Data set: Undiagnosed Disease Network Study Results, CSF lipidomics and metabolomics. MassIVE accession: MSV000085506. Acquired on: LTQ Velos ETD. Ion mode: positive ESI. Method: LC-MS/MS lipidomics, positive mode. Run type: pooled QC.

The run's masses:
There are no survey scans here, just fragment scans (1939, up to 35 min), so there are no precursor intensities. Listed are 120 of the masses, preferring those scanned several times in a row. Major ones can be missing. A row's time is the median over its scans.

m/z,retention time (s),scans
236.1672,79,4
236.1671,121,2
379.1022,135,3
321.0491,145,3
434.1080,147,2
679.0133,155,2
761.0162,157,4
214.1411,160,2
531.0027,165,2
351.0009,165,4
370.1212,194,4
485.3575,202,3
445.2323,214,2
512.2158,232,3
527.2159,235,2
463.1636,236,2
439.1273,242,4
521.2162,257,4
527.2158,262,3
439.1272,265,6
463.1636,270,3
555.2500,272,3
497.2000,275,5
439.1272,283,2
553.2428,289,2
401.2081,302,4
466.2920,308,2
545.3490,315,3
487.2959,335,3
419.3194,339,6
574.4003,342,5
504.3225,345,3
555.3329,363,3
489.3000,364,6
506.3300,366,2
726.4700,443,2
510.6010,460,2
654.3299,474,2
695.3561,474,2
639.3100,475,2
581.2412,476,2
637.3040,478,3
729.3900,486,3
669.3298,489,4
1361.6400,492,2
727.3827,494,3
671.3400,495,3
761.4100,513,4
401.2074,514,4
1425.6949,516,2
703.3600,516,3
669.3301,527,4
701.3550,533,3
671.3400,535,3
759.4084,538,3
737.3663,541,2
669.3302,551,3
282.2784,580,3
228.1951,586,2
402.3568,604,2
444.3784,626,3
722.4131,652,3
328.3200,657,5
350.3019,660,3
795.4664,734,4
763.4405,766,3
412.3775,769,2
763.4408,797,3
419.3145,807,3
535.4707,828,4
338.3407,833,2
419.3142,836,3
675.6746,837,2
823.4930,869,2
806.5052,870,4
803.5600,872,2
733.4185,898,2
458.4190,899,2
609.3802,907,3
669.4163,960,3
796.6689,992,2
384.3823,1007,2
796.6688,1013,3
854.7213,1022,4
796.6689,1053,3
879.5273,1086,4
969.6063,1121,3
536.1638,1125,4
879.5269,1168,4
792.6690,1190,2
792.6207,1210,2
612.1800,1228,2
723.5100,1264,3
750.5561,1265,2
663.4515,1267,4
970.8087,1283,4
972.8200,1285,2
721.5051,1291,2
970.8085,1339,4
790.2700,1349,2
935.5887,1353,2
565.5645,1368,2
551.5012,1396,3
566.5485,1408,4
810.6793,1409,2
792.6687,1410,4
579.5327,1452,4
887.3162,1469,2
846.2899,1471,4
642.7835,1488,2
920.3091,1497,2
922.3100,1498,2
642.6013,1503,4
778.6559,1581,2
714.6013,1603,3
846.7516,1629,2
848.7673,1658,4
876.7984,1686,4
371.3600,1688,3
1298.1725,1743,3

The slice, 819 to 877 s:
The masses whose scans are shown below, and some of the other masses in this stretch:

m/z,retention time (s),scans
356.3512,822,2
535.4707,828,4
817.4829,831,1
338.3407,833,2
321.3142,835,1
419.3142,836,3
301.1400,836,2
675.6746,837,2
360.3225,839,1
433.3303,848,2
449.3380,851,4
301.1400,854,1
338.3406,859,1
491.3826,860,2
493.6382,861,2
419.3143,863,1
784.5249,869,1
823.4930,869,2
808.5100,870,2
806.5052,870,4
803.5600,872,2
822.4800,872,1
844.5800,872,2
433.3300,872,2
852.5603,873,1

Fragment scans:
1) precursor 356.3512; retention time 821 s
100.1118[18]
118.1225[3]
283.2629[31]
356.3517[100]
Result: Fragment formulas: 283.2629 C18H35O2+, 118.1225 C6H16NO+, 100.1118 C6H14N+. [M+H]+ of C22H45NO2; probably 2-(diethylamino)ethyl hexadecanoate, CCCCCCCCCCCCCCCC(=O)OCCN(CC)CC or a near isomer. Estimated probability 0.75.

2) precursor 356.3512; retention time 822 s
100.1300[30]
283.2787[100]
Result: Tentative composition C22H46NO2+.

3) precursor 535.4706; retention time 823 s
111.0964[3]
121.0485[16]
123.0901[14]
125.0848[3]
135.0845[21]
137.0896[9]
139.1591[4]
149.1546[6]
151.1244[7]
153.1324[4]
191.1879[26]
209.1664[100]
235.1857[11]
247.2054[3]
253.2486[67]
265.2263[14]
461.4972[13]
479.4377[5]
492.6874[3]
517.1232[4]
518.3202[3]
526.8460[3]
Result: Ion formula C34H63O4+; adduct and structure open. This scan alone may not settle the call.

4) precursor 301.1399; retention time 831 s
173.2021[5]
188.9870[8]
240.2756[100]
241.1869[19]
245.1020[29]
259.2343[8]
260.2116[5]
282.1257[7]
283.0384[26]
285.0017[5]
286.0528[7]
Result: Ion formula C16H22NaO4+; adduct and structure open. This ion alone may not settle the call.

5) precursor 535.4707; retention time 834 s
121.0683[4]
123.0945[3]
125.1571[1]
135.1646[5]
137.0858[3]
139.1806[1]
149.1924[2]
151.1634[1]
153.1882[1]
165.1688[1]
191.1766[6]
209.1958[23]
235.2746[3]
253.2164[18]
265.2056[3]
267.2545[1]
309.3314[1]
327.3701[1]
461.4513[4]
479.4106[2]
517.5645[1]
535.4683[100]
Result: Ion formula C34H63O4+; adduct and structure open. This scan alone may not settle the call.

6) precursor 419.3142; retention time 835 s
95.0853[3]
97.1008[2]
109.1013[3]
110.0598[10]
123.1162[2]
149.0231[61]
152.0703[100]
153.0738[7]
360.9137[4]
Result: Tentative composition C26H43O4+.

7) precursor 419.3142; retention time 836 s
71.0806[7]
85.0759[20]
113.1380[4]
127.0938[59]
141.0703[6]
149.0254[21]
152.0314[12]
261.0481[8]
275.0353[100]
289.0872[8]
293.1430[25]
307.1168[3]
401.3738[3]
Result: Ion formula C26H43O4+; adduct and structure open. This scan alone may not settle the call. Much of the strong signal is not assigned to this ion.

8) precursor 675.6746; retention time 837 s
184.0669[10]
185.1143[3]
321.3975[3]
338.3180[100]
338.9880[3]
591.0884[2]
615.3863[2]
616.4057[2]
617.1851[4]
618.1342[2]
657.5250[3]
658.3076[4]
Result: Ion formula C44H87N2O2+; adduct and structure open. This scan alone may not settle the call. Estimated probability 0.96.

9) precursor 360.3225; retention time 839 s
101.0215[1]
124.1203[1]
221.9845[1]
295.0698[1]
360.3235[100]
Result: Ion formula C22H43NNaO+; adduct and structure open. This ion alone may not settle the call.

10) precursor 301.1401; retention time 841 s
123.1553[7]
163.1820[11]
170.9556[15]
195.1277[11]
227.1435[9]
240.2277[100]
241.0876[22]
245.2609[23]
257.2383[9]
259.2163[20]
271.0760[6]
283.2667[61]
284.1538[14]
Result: Ion formula C16H22NaO4+; adduct and structure open. This ion alone may not settle the call.

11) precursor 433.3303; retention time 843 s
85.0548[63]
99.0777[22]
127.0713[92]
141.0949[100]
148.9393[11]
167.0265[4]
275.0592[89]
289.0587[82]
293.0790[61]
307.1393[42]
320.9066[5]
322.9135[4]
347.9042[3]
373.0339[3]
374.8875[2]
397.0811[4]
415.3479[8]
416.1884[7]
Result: Tentative composition C27H45O4+. This scan alone may not settle the call. Much of the strong signal is not assigned to this ion.

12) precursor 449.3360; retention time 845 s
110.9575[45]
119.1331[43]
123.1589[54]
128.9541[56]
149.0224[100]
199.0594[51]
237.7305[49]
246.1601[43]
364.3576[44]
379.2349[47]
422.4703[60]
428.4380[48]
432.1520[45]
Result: Tentative composition C26H45N2O4+.

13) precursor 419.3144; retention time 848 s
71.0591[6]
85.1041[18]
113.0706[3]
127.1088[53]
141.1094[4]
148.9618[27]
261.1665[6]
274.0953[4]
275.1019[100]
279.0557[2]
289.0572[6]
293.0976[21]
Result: Ion formula C26H43O4+; adduct and structure open. This scan alone may not settle the call. Much of the strong signal is not assigned to this ion.

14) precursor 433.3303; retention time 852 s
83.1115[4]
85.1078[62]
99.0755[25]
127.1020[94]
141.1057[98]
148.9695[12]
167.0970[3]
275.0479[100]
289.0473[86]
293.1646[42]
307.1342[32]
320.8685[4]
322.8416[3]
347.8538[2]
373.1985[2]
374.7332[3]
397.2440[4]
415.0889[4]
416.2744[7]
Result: Tentative composition C27H45O4+. This scan alone may not settle the call. Much of the strong signal is not assigned to this ion.

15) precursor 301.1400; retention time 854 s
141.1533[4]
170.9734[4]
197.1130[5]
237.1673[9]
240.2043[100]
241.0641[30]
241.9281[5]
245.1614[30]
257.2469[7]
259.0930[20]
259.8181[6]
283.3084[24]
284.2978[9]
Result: Ion formula C16H22NaO4+; adduct and structure open. This ion alone may not settle the call.

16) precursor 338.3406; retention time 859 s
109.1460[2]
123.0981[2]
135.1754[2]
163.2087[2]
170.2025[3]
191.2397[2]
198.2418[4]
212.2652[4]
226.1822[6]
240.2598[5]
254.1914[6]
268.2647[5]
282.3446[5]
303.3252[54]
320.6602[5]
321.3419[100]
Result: Ion formula C22H44NO+; adduct and structure open. This scan alone may not settle the call.

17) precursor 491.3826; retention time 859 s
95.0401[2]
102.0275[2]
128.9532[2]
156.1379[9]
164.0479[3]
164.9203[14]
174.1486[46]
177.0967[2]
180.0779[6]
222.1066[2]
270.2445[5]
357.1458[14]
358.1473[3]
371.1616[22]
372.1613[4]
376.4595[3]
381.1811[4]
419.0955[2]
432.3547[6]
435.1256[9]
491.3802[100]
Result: Small ions: 174.1486 C9H20NO2+, 156.1379 C9H18NO+.

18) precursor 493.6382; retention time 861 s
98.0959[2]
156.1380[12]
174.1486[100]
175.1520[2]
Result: Small ions: 174.1486 C9H20NO2+, 156.1380 C9H18NO+.

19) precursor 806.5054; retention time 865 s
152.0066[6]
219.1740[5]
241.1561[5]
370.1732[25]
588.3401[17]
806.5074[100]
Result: Fragment formulas: 370.1732 C18H25N3NaO4+, 241.1561 C15H22NaO+, 219.1740 C15H23O+, 152.0066 C3H3N3NaO3+. Tentatively CC(C)Cc1cc(Cn2c(=O)n(Cc3cc(CC(C)C)c(O)c(C(C)(C)C)c3)c(=O)n(Cc3cc(CC(C)C)c(O)c(C(C)(C)C)c3)c2=O)cc(C(C)(C)C)c1O or a related isomer (C48H69N3O6, [M+Na]+). Estimated probability 0.51.

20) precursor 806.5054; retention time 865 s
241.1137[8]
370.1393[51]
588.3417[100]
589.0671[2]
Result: Ion C48H69N3NaO6+, likely [M+Na]+ of C48H69N3O6; structure open. Estimated probability 0.75. Class: Benzene and substituted derivatives. This scan alone may not settle the call.

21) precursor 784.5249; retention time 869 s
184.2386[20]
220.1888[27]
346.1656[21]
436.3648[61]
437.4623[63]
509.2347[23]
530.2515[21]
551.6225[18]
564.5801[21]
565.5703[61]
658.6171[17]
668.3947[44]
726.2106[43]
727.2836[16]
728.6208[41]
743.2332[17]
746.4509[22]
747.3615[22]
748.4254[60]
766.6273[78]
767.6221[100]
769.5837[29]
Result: Appears at about the same time as scan 19, and the two masses fit one molecule, C48H69N3O6, as [M+Na]+ there and [M+H]+ here. The ion is then C48H70N3O6+.

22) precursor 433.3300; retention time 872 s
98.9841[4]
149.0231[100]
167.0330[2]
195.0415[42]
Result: Tentative composition C27H45O4+. Estimated probability 0.63.

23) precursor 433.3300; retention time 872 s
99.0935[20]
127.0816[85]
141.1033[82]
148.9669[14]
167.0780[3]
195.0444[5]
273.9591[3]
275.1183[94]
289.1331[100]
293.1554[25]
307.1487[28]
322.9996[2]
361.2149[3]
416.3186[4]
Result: Tentative composition C27H45O4+. This scan alone may not settle the call. Much of the strong signal is not assigned to this ion.

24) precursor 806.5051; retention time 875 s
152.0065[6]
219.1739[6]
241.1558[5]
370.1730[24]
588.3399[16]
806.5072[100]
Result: Peaks explained: 588.3399 C33H47N3NaO5+, 370.1730 C18H25N3NaO4+, 219.1739 C15H23O+, 152.0065 C3H3N3NaO3+. Tentatively CC(C)Cc1cc(Cn2c(=O)n(Cc3cc(CC(C)C)c(O)c(C(C)(C)C)c3)c(=O)n(Cc3cc(CC(C)C)c(O)c(C(C)(C)C)c3)c2=O)cc(C(C)(C)C)c1O or a related isomer (C48H69N3O6, [M+Na]+). Estimated probability 0.51.

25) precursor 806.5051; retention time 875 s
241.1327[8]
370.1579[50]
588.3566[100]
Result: Ion C48H69N3NaO6+, likely [M+Na]+ of C48H69N3O6; structure open. This scan alone may not settle the call. Estimated probability 0.75.

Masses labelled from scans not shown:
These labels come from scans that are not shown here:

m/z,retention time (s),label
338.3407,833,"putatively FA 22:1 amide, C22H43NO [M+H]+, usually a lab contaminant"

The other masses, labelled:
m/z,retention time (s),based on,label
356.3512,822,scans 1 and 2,"likely 2-(diethylamino)ethyl hexadecanoate or an isomer, C22H45NO2 [M+H]+, usually a lab contaminant"
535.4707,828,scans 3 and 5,probably C34H63O4+
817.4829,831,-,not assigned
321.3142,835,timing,"probably [M+H-NH3]+ of the molecule that gives 338.3407 (putatively FA 22:1 amide), usually a lab contaminant"
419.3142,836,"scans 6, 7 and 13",tentatively C26H43O4+
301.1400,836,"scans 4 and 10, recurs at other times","probably C16H22NaO4+ (perhaps background, or a peak's tail)"
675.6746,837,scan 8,probably C44H87N2O2+
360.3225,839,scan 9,probably C22H43NNaO+
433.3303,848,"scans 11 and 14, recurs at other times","tentatively C27H45O4+ (the spectrum may be mixed) (perhaps background, or a peak's tail)"
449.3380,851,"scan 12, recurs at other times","tentatively C26H45N2O4+ (perhaps background, or a peak's tail)"
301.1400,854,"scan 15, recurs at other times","probably C16H22NaO4+ (perhaps background, or a peak's tail)"
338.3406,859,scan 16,probably C22H44NO+
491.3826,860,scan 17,not assigned
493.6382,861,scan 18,not assigned
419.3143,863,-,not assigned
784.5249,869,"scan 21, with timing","probably [M+H]+ of the molecule that gives 806.5052 (C48H69N3O6), usually a lab contaminant"
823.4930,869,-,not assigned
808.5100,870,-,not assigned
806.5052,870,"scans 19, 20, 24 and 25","tentatively CC(C)Cc1cc(Cn2c(=O)n(Cc3cc(CC(C)C)c(O)c(C(C)(C)C)c3)c(=O)n(Cc3cc(CC(C)C)c(O)c(C(C)(C)C)c3)c2=O)cc(C(C)(C)C)c1O or an isomer, C48H69N3O6 [M+Na]+, usually a lab contaminant"
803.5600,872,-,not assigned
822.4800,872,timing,"probably [M+K]+ of the molecule that gives 806.5052 (C48H69N3O6), usually a lab contaminant"
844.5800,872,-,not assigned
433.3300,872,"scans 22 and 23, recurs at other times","tentatively C27H45O4+ (perhaps background, or a peak's tail)"
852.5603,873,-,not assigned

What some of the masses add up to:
- At 833 s, 2 masses probably come from one molecule, putatively FA 22:1 amide (C22H43NO), usually a lab contaminant: 338.3407 [M+H]+ and 321.3142 [M+H-NH3]+.
- At 870 s, 3 masses probably come from one molecule, tentatively CC(C)Cc1cc(Cn2c(=O)n(Cc3cc(CC(C)C)c(O)c(C(C)(C)C)c3)c(=O)n(Cc3cc(CC(C)C)c(O)c(C(C)(C)C)c3)c2=O)cc(C(C)(C)C)c1O or an isomer (C48H69N3O6), usually a lab contaminant: 806.5052 [M+Na]+, 784.5249 [M+H]+ and 822.4800 [M+K]+.